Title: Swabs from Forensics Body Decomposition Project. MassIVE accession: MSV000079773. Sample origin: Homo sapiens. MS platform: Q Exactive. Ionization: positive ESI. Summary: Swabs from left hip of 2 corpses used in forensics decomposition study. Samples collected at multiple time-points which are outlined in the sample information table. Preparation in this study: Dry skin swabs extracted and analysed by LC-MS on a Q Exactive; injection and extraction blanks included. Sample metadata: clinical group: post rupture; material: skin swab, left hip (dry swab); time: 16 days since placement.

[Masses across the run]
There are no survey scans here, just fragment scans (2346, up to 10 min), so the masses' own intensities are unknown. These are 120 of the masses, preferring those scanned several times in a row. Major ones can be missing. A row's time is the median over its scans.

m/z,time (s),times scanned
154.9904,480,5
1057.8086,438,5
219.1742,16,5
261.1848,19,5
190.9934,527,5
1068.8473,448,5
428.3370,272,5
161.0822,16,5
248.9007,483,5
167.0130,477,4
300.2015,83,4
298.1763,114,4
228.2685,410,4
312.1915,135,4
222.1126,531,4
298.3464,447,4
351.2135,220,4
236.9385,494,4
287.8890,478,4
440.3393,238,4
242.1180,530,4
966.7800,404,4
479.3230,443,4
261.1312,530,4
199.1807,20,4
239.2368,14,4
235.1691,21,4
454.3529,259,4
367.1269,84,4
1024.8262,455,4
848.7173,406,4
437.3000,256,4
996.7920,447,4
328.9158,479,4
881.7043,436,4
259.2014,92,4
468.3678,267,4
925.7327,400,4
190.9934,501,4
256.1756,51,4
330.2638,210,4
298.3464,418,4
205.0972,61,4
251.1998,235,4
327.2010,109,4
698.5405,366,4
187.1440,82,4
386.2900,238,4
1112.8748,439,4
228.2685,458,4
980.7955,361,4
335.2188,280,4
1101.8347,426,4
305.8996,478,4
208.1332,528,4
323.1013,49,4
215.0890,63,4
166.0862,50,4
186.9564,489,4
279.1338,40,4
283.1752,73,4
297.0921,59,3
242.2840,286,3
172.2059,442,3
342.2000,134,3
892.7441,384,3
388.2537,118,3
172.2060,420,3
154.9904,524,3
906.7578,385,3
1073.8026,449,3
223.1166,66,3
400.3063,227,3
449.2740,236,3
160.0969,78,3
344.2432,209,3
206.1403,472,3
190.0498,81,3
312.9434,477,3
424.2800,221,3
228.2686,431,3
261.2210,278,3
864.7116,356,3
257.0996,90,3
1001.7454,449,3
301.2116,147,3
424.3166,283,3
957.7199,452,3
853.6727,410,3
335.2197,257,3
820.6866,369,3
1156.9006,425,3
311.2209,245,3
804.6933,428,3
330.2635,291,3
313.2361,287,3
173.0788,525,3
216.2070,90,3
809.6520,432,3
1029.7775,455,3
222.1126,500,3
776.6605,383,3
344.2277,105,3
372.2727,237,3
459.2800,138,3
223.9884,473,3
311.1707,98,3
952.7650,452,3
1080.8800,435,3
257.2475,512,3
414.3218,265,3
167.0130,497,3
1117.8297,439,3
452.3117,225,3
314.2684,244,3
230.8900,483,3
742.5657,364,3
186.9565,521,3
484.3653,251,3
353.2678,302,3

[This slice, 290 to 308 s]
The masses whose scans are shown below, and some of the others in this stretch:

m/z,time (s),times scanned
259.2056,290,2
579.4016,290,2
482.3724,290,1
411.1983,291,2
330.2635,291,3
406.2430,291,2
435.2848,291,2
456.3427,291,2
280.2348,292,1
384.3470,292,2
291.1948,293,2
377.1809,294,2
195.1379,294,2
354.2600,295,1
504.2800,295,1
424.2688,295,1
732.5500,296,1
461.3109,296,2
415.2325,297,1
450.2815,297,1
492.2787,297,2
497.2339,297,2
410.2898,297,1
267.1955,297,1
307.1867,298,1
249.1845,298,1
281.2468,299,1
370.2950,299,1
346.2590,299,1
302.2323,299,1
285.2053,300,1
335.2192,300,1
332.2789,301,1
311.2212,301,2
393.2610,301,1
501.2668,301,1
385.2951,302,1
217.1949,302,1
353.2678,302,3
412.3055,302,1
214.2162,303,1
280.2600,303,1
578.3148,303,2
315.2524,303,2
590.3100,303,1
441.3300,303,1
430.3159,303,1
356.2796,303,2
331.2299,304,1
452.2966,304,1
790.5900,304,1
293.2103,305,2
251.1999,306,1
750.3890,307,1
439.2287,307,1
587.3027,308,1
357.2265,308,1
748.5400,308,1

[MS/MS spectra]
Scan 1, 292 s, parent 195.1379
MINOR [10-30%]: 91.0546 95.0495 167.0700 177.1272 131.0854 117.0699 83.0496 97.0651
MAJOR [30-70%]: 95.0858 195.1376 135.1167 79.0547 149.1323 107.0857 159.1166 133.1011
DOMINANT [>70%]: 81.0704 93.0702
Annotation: Composition C12H19O2+; not identified further.
Peaks: 79.0547 C6H7+; 81.0704 C6H9+; 83.0496 C5H7O+; 91.0546 C7H7+; 93.0702 C7H9+; 95.0495 C6H7O+; 95.0858 C7H11+; 97.0651 C6H9O+ (loss of C6H10O); 107.0857 C8H11+ (loss of C4H8O2); 117.0699 C9H9+; 131.0854 C10H11+; 133.1011 C10H13+ (loss of C2H6O2); 135.1167 C10H15+ (loss of C2H4O2); 149.1323 C11H17+ (loss of CH2O2); 159.1166 C12H15+ (loss of 2 H2O); 177.1272 C12H17O+ (loss of H2O); 195.1376 C12H19O2+ precursor

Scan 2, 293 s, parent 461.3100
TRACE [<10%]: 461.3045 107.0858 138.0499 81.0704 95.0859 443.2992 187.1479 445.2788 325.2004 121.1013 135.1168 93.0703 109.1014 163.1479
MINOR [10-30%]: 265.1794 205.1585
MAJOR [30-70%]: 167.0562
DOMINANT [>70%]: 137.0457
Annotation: Low-mass fragments fit 107.0858 C8H11+, 95.0859 C7H11+, 81.0704 C6H9+. No confident formula. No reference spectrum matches.

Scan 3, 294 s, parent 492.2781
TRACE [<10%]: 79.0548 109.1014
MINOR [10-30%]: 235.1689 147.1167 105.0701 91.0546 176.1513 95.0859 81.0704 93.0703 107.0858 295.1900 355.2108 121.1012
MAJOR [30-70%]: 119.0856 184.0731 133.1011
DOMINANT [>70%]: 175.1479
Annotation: Low-mass fragments fit 147.1167 C11H15+, 133.1011 C10H13+, 121.1012 C9H13+, 119.0856 C9H11+, 109.1014 C8H13+, 107.0858 C8H11+, 105.0701 C8H9+, 95.0859 C7H11+, 93.0703 C7H9+, 91.0546 C7H7+, 81.0704 C6H9+, 79.0548 C6H7+. Often a marker: 91.0546 (benzyl or tropylium); isomers are possible. No confident formula. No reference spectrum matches.

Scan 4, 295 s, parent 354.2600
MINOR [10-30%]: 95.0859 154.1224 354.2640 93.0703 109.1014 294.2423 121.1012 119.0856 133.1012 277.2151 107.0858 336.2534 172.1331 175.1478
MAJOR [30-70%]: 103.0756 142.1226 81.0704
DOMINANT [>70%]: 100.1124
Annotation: Low-mass fragments fit 133.1012 C10H13+, 121.1012 C9H13+, 119.0856 C9H11+, 109.1014 C8H13+, 107.0858 C8H11+, 103.0756 C5H11O2+, 100.1124 C6H14N+, 95.0859 C7H11+, 93.0703 C7H9+, 81.0704 C6H9+. Ranked ion formulas (unconfirmed): C18H37NNaO4+, score 0.08. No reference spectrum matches.

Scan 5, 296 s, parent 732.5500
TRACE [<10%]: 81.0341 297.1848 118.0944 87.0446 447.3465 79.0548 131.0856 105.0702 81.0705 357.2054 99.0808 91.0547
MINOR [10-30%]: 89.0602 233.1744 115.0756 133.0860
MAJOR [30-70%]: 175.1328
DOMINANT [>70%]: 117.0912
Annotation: [M+NH4]+ of C36H74O13; best candidate, uncertain: PPG (12), CC(O)COC(C)COC(C)COC(C)COC(C)COC(C)COC(C)COC(C)COC(C)COC(C)COC(C)COC(C)CO. Class: Organooxygen compounds.
Peaks: 79.0548 C6H7+; 81.0341 C5H5O+; 81.0705 C6H9+; 87.0446 C4H7O2+; 89.0602 C4H9O2+; 91.0547 C7H7+; 99.0808 C6H11O+; 105.0702 C8H9+; 115.0756 C6H11O2+; 117.0912 C6H13O2+; 131.0856 C10H11+; 133.0860 C6H13O3+; 175.1328 C9H19O3+; 233.1744 C12H25O4+; 297.1848 C20H25O2+; 357.2054 C22H29O4+
Possible structures for C36H74O13 [M+NH4]+ (probability): 66% PPG (12), CC(O)COC(C)COC(C)COC(C)COC(C)COC(C)COC(C)COC(C)COC(C)COC(C)COC(C)COC(C)CO; 5% OCCCOCCCOCCCOCCCOCCCOCCCOCCCOCCCOCCCOCCCOCCCOCCCO; 29% not listed

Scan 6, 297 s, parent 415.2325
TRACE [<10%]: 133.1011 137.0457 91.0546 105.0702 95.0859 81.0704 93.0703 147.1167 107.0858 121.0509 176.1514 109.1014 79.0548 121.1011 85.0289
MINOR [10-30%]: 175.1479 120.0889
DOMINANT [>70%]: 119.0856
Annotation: C21H35O8+; most likely C21H34O8 as [M+H]+. No structure assigned.
Peaks: 81.0704 C6H9+; 91.0546 C7H7+; 93.0703 C7H9+; 95.0859 C7H11+; 105.0702 C8H9+; 107.0858 C8H11+; 119.0856 C9H11+; 133.1011 C10H13+; 147.1167 C11H15+; 175.1479 C13H19+
Possible structures for C21H34O8 [M+H]+ (probability): 11% CC(=O)OC(C)C=CC1=C(C)CC(OC2OC(CO)C(O)C(O)C2O)CC1(C)C (in silico); 89% not listed

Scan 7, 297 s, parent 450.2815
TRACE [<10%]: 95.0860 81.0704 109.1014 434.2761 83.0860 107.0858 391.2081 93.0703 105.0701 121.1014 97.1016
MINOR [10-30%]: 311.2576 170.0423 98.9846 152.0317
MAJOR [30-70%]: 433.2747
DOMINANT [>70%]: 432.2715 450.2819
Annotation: Ion formula probably C23H41NNaO6+. This ion alone may not settle the call.
Peaks: 81.0704 C6H9+; 83.0860 C6H11+; 93.0703 C7H9+; 95.0860 C7H11+; 107.0858 C8H11+; 109.1014 C8H13+; 152.0317 C5H7NNaO3+; 170.0423 C5H9NNaO4+; 391.2081 C20H32NaO6+ (loss of C3H9N); 432.2715 C23H39NNaO5+ (loss of H2O); 450.2819 C23H41NNaO6+ precursor

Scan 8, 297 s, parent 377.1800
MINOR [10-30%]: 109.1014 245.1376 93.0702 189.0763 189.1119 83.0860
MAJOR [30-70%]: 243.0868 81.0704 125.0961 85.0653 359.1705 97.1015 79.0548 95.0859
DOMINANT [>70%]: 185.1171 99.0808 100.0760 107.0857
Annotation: Ion formula probably C17H29O9+.
Peaks: 79.0548 C6H7+; 81.0704 C6H9+; 83.0860 C6H11+; 85.0653 C5H9O+; 93.0702 C7H9+; 95.0859 C7H11+; 97.1015 C7H13+; 99.0808 C6H11O+; 107.0857 C8H11+; 109.1014 C8H13+; 125.0961 C8H13O+; 185.1171 C10H17O3+; 189.0763 C8H13O5+; 189.1119 C9H17O4+; 243.0868 C11H15O6+; 245.1376 C12H21O5+; 359.1705 C17H27O8+ (loss of H2O)

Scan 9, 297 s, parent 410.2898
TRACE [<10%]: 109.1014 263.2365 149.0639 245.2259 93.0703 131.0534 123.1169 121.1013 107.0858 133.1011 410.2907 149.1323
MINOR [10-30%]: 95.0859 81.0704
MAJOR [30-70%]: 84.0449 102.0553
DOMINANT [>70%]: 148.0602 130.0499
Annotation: C23H40NO5+; most likely C23H39NO5 as [M+H]+. No structure assigned. Class: Carboxylic acids and derivatives.
Peaks: 81.0704 C6H9+; 84.0449 C4H6NO+; 93.0703 C7H9+; 95.0859 C7H11+; 102.0553 C4H8NO2+; 107.0858 C8H11+; 109.1014 C8H13+; 121.1013 C9H13+; 123.1169 C9H15+; 130.0499 C5H8NO3+; 148.0602 C5H10NO4+; 245.2259 C18H29+; 263.2365 C18H31O+; 410.2907 C23H40NO5+ precursor

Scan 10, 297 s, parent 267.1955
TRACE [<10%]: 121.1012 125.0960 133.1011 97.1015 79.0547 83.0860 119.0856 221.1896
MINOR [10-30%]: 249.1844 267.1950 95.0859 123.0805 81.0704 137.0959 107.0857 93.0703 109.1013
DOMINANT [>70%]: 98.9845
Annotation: Composition C16H27O3+; not identified further.
Peaks: 79.0547 C6H7+; 81.0704 C6H9+; 83.0860 C6H11+; 93.0703 C7H9+; 95.0859 C7H11+; 97.1015 C7H13+; 107.0857 C8H11+; 109.1013 C8H13+; 119.0856 C9H11+; 121.1012 C9H13+; 123.0805 C8H11O+; 125.0960 C8H13O+; 133.1011 C10H13+; 137.0959 C9H13O+; 221.1896 C15H25O+ (loss of CH2O2); 249.1844 C16H25O2+ (loss of H2O); 267.1950 C16H27O3+ precursor

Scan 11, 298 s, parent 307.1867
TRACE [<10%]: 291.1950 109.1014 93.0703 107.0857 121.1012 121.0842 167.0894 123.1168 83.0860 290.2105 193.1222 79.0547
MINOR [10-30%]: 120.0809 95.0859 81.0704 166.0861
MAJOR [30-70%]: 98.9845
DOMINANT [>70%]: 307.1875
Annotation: Low-mass fragments fit 123.1168 C9H15+, 121.1012 C9H13+, 109.1014 C8H13+, 107.0857 C8H11+, 95.0859 C7H11+, 93.0703 C7H9+, 83.0860 C6H11+, 81.0704 C6H9+, 79.0547 C6H7+. No confident formula. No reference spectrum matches.

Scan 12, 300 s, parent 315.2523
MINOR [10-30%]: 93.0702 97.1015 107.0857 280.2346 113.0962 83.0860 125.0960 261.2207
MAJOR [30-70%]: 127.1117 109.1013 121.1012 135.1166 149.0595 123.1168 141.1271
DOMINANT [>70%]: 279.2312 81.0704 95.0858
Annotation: A weak lead: FA 18:1;O2, C18H34O4, [M+H]+.
Peaks: 81.0704 C6H9+; 83.0860 C6H11+; 93.0702 C7H9+; 95.0858 C7H11+; 97.1015 C7H13+; 107.0857 C8H11+; 109.1013 C8H13+; 113.0962 C7H13O+; 121.1012 C9H13+; 123.1168 C9H15+; 125.0960 C8H13O+; 127.1117 C8H15O+; 135.1166 C10H15+; 141.1271 C9H17O+; 261.2207 C18H29O+ (loss of 3 H2O); 279.2312 C18H31O2+ (loss of 2 H2O)

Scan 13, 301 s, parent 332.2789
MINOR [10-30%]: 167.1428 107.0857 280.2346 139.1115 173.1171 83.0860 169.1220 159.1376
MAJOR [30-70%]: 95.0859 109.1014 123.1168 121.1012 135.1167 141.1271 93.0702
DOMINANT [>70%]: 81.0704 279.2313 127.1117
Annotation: Appears at about the same time as scan 12, and together they fit one molecule, C18H34O4, as [M+H]+ there and [M+NH4]+ here. The ion is then C18H38NO4+.
Peaks: 81.0704 C6H9+; 83.0860 C6H11+; 93.0702 C7H9+; 95.0859 C7H11+; 107.0857 C8H11+; 109.1014 C8H13+; 121.1012 C9H13+; 123.1168 C9H15+; 127.1117 C8H15O+; 135.1167 C10H15+; 139.1115 C9H15O+; 141.1271 C9H17O+; 159.1376 C9H19O2+; 167.1428 C11H19O+; 169.1220 C10H17O2+; 173.1171 C9H17O3+; 279.2313 C18H31O2+ (loss of 2 H2O + NH3)

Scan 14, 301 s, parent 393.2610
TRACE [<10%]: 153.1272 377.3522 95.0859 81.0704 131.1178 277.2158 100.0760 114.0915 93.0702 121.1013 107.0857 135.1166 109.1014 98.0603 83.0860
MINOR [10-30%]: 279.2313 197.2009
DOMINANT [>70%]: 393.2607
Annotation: Low-mass fragments fit 135.1166 C10H15+, 121.1013 C9H13+, 109.1014 C8H13+, 107.0857 C8H11+, 100.0760 C5H10NO+, 98.0603 C5H8NO+, 95.0859 C7H11+, 93.0702 C7H9+, 83.0860 C6H11+, 81.0704 C6H9+. No confident formula. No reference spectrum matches.

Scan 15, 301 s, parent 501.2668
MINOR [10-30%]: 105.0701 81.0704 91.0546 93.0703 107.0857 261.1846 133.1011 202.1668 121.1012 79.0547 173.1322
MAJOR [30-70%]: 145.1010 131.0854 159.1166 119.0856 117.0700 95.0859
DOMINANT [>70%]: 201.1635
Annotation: Ion formula probably C25H41O10+.
Peaks: 79.0547 C6H7+; 81.0704 C6H9+; 91.0546 C7H7+; 93.0703 C7H9+; 95.0859 C7H11+; 105.0701 C8H9+; 107.0857 C8H11+; 117.0700 C9H9+; 119.0856 C9H11+; 121.1012 C9H13+; 131.0854 C10H11+; 133.1011 C10H13+; 145.1010 C11H13+; 159.1166 C12H15+; 173.1322 C13H17+; 201.1635 C15H21+; 261.1846 C17H25O2+

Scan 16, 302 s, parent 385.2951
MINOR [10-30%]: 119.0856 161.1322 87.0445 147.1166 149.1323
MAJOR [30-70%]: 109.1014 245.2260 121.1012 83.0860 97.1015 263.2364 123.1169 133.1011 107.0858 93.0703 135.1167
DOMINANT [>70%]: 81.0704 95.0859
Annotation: C22H41O5+; most likely C22H40O5 as [M+H]+. No structure assigned.
Peaks: 81.0704 C6H9+; 83.0860 C6H11+; 87.0445 C4H7O2+; 93.0703 C7H9+; 95.0859 C7H11+; 97.1015 C7H13+; 107.0858 C8H11+; 109.1014 C8H13+; 119.0856 C9H11+; 121.1012 C9H13+; 123.1169 C9H15+; 133.1011 C10H13+; 135.1167 C10H15+; 147.1166 C11H15+; 149.1323 C11H17+; 161.1322 C12H17+; 263.2364 C18H31O+

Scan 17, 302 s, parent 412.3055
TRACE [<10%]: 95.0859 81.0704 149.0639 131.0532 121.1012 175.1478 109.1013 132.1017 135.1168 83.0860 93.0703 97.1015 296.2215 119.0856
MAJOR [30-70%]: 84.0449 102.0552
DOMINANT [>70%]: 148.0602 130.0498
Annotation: A weak lead: FA 18:1 amide of glutamic acid, C23H41NO5, [M+H]+.
Peaks: 81.0704 C6H9+; 83.0860 C6H11+; 84.0449 C4H6NO+; 95.0859 C7H11+; 102.0552 C4H8NO2+; 109.1013 C8H13+; 121.1012 C9H13+; 130.0498 C5H8NO3+; 132.1017 C6H14NO2+; 135.1168 C10H15+; 148.0602 C5H10NO4+; 175.1478 C13H19+

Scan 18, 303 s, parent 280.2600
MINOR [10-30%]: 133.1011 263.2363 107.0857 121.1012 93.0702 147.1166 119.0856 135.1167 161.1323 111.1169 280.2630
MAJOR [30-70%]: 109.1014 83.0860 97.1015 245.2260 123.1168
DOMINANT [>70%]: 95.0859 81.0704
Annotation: No confident formula. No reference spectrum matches.

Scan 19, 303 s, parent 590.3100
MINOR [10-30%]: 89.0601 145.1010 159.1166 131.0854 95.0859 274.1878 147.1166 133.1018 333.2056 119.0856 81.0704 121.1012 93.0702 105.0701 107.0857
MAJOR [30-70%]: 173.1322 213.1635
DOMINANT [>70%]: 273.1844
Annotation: Low-mass fragments fit 173.1322 C13H17+, 159.1166 C12H15+, 147.1166 C11H15+, 145.1010 C11H13+, 133.1018 C10H13+, 131.0854 C10H11+, 121.1012 C9H13+, 119.0856 C9H11+, 107.0857 C8H11+, 105.0701 C8H9+, 95.0859 C7H11+, 93.0702 C7H9+, 89.0601 C4H9O2+, 81.0704 C6H9+. Often a marker: 89.0601 (polyethylene glycol unit); isomers are possible. Ranked ion formulas (unconfirmed): C35H44NO7+, score 0.41. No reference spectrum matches.

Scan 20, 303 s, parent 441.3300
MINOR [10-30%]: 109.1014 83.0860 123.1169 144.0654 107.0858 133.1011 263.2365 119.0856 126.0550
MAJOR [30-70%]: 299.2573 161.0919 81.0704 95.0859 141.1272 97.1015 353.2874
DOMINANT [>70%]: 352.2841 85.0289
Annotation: Ranked ion formulas (unconfirmed): C24H45N2O5+, score 0.84. If right, neutral C24H44N2O5, [M+H]+. Assuming C24H45N2O5+: assigned product ions: 352.2841 C21H38NO3+, 299.2573 C18H35O3+, 263.2365 C18H31O+, 161.0919 C6H13N2O3+, 144.0654 C6H10NO3+, 141.1272 C9H17O+, 133.1011 C10H13+, 126.0550 C6H8NO2+, 123.1169 C9H15+, 119.0856 C9H11+, 109.1014 C8H13+, 107.0858 C8H11+, 97.1015 C7H13+, 95.0859 C7H11+, 85.0289 C4H5O2+, 83.0860 C6H11+, 81.0704 C6H9+. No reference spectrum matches.

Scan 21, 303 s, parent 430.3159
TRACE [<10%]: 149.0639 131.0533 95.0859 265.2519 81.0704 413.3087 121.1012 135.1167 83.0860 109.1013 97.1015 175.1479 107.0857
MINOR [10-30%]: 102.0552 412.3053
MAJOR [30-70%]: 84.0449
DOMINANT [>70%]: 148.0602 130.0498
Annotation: Tentatively 2-(12-hydroxyoctadecanoylamino)pentanedioic acid, CCCCCCC(O)CCCCCCCCCCC(=O)NC(CCC(=O)O)C(=O)O or a related isomer (C23H43NO6, [M+H]+). Class: Carboxylic acids and derivatives.
Peaks: 84.0449 C4H6NO+; 95.0859 C7H11+; 102.0552 C4H8NO2+; 130.0498 C5H8NO3+; 148.0602 C5H10NO4+; 412.3053 C23H42NO5+ (loss of H2O)
Possible structures for C23H43NO6 [M+H]+ (probability): 33% 2-(12-hydroxyoctadecanoylamino)pentanedioic acid, CCCCCCC(O)CCCCCCCCCCC(=O)NC(CCC(=O)O)C(=O)O; 6% 3-hydroxyoctadecanoyl glutamic acid, CCCCCCCCCCCCCCCC(O)CC(=O)NC(CCC(=O)O)C(=O)O (in silico); 61% not listed

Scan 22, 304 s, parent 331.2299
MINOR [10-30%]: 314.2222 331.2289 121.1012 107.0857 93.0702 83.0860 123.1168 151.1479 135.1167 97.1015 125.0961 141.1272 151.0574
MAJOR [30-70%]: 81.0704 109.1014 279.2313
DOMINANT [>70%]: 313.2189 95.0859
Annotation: Ranked ion formulas (unconfirmed): C18H35O3S+, score 0.64. Assuming C18H35O3S+: assigned ions: 313.2189 C18H33O2S+, 279.2313 C18H31O2+, 151.1479 C11H19+, 151.0574 C9H11S+, 141.1272 C9H17O+, 135.1167 C10H15+, 125.0961 C8H13O+, 123.1168 C9H15+, 121.1012 C9H13+, 109.1014 C8H13+, 107.0857 C8H11+, 97.1015 C7H13+, 95.0859 C7H11+, 93.0702 C7H9+, 83.0860 C6H11+, 81.0704 C6H9+. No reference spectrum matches.

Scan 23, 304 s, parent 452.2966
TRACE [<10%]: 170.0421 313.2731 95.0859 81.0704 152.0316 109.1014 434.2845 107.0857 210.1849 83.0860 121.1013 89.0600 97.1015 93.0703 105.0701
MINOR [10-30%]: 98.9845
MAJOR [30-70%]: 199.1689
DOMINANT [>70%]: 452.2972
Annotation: Appears at about the same time as scan 21, and together they fit one molecule, C23H43NO6, as [M+H]+ there and [M+Na]+ here. Tentatively 2-(12-hydroxyoctadecanoylamino)pentanedioic acid, CCCCCCC(O)CCCCCCCCCCC(=O)NC(CCC(=O)O)C(=O)O or a related isomer (C23H43NO6, [M+Na]+). Class: Carboxylic acids and derivatives. This ion alone may not settle the call.
Peaks: 81.0704 C6H9+; 83.0860 C6H11+; 93.0703 C7H9+; 95.0859 C7H11+; 97.1015 C7H13+; 105.0701 C8H9+; 107.0857 C8H11+; 109.1014 C8H13+; 121.1013 C9H13+; 152.0316 C5H7NNaO3+; 170.0421 C5H9NNaO4+; 199.1689 C12H23O2+; 210.1849 C13H24NO+; 313.2731 C19H37O3+; 452.2972 C23H43NNaO6+ precursor

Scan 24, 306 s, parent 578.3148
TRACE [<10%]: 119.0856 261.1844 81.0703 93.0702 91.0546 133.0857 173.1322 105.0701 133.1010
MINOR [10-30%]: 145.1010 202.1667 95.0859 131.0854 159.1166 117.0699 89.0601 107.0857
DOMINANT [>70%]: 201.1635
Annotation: Ion formula probably C27H48NO12+.
Peaks: 81.0703 C6H9+; 89.0601 C4H9O2+; 91.0546 C7H7+; 93.0702 C7H9+; 95.0859 C7H11+; 105.0701 C8H9+; 107.0857 C8H11+; 117.0699 C9H9+; 119.0856 C9H11+; 131.0854 C10H11+; 133.0857 C6H13O3+; 133.1010 C10H13+; 145.1010 C11H13+; 159.1166 C12H15+; 173.1322 C13H17+; 201.1635 C15H21+; 261.1844 C17H25O2+

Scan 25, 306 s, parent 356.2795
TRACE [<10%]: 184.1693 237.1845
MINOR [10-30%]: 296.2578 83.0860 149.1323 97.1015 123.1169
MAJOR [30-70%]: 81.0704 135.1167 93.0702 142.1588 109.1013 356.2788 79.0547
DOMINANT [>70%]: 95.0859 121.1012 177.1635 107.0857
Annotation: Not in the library, but it fragments like FA 17:1 amide of glycine offset by +30.0106 = +CH2O. So [M+H]+ of C20H37NO4. The formula is firmer than the structure.
Peaks: 79.0547 C6H7+; 81.0704 C6H9+; 83.0860 C6H11+; 93.0702 C7H9+; 95.0859 C7H11+; 97.1015 C7H13+; 107.0857 C8H11+; 109.1013 C8H13+; 121.1012 C9H13+; 123.1169 C9H15+; 135.1167 C10H15+; 149.1323 C11H17+; 177.1635 C13H21+; 356.2788 C20H38NO4+ precursor

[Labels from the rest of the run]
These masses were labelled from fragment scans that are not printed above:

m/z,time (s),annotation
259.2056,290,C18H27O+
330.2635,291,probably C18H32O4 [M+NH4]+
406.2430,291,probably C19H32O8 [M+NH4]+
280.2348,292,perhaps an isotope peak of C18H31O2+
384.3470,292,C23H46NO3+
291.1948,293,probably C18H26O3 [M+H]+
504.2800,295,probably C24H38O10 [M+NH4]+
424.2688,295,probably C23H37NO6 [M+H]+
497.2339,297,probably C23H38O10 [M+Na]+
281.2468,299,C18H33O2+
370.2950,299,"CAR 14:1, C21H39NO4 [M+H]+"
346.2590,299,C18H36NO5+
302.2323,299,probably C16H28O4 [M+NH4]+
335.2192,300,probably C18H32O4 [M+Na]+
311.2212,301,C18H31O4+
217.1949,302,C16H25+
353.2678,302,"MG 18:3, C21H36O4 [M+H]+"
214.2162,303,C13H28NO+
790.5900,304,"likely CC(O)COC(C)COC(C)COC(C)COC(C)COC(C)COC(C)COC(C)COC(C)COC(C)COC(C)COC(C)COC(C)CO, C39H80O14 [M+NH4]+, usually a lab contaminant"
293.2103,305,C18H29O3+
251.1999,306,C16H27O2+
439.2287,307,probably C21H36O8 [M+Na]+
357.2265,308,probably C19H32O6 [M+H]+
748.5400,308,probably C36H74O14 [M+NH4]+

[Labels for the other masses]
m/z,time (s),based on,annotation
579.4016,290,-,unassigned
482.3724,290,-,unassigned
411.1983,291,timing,probably [M+Na]+ of the molecule that gives 406.2430 (C19H32O8)
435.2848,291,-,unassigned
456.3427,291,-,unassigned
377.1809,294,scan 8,tentatively C17H29O9+
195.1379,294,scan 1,C12H19O2+
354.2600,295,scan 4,unassigned
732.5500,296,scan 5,"tentatively PPG (12), C36H74O13 [M+NH4]+, usually a lab contaminant"
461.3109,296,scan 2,unassigned
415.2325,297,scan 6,probably C21H34O8 [M+H]+
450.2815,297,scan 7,tentatively C23H41NNaO6+
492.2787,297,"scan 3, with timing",probably [M+NH4]+ of the molecule that gives 497.2339 (C23H38O10)
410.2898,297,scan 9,probably C23H39NO5 [M+H]+
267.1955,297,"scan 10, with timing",probably [M+H-H2O]+ of the molecule that gives 302.2323 (C16H28O4)
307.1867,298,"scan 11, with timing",probably [M+Na]+ of the molecule that gives 302.2323 (C16H28O4)
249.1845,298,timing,probably [M+H-2H2O]+ of the molecule that gives 302.2323 (C16H28O4)
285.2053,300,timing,probably [M+H]+ of the molecule that gives 302.2323 (C16H28O4)
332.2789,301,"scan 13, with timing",probably [M+NH4]+ of the molecule that gives 315.2524 (tentatively FA 18:1;O2)
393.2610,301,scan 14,unassigned
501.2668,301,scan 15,tentatively C25H41O10+
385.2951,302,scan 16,probably C22H40O5 [M+H]+
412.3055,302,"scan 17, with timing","tentatively FA 18:1 amide of glutamic acid, C23H41NO5 [M+H]+, though it may just be [M+H-H2O]+ of the molecule that gives 430.3159 (C23H43NO6)"
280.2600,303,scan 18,unassigned
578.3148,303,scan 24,tentatively C27H48NO12+
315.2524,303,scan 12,"tentatively FA 18:1;O2, C18H34O4 [M+H]+"
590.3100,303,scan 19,unassigned
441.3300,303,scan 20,unassigned
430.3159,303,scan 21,"tentatively 2-(12-hydroxyoctadecanoylamino)pentanedioic acid or an isomer, C23H43NO6 [M+H]+"
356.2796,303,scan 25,probably C20H37NO4 [M+H]+
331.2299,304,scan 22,unassigned
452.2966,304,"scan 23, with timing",probably [M+Na]+ of the molecule that gives 430.3159 (C23H43NO6)
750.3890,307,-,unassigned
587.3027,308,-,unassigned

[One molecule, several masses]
- At 291 s, 2 masses probably come from one molecule, C19H32O8: 406.2430 [M+NH4]+ and 411.1983 [M+Na]+.
- At 297 s, 2 masses probably come from one molecule, C23H38O10: 497.2339 [M+Na]+ and 492.2787 [M+NH4]+.
- At 299 s, 5 masses probably come from one molecule, C16H28O4: 302.2323 [M+NH4]+, 285.2053 [M+H]+, 307.1867 [M+Na]+, 267.1955 [M+H-H2O]+ and 249.1845 [M+H-2H2O]+.
- At 303 s, 2 masses probably come from one molecule, tentatively FA 18:1;O2 (C18H34O4): 315.2524 [M+H]+ and 332.2789 [M+NH4]+.
- At 303 s, 2 masses probably come from one molecule, tentatively 2-(12-hydroxyoctadecanoylamino)pentanedioic acid or an isomer (C23H43NO6): 430.3159 [M+H]+ and 452.2966 [M+Na]+.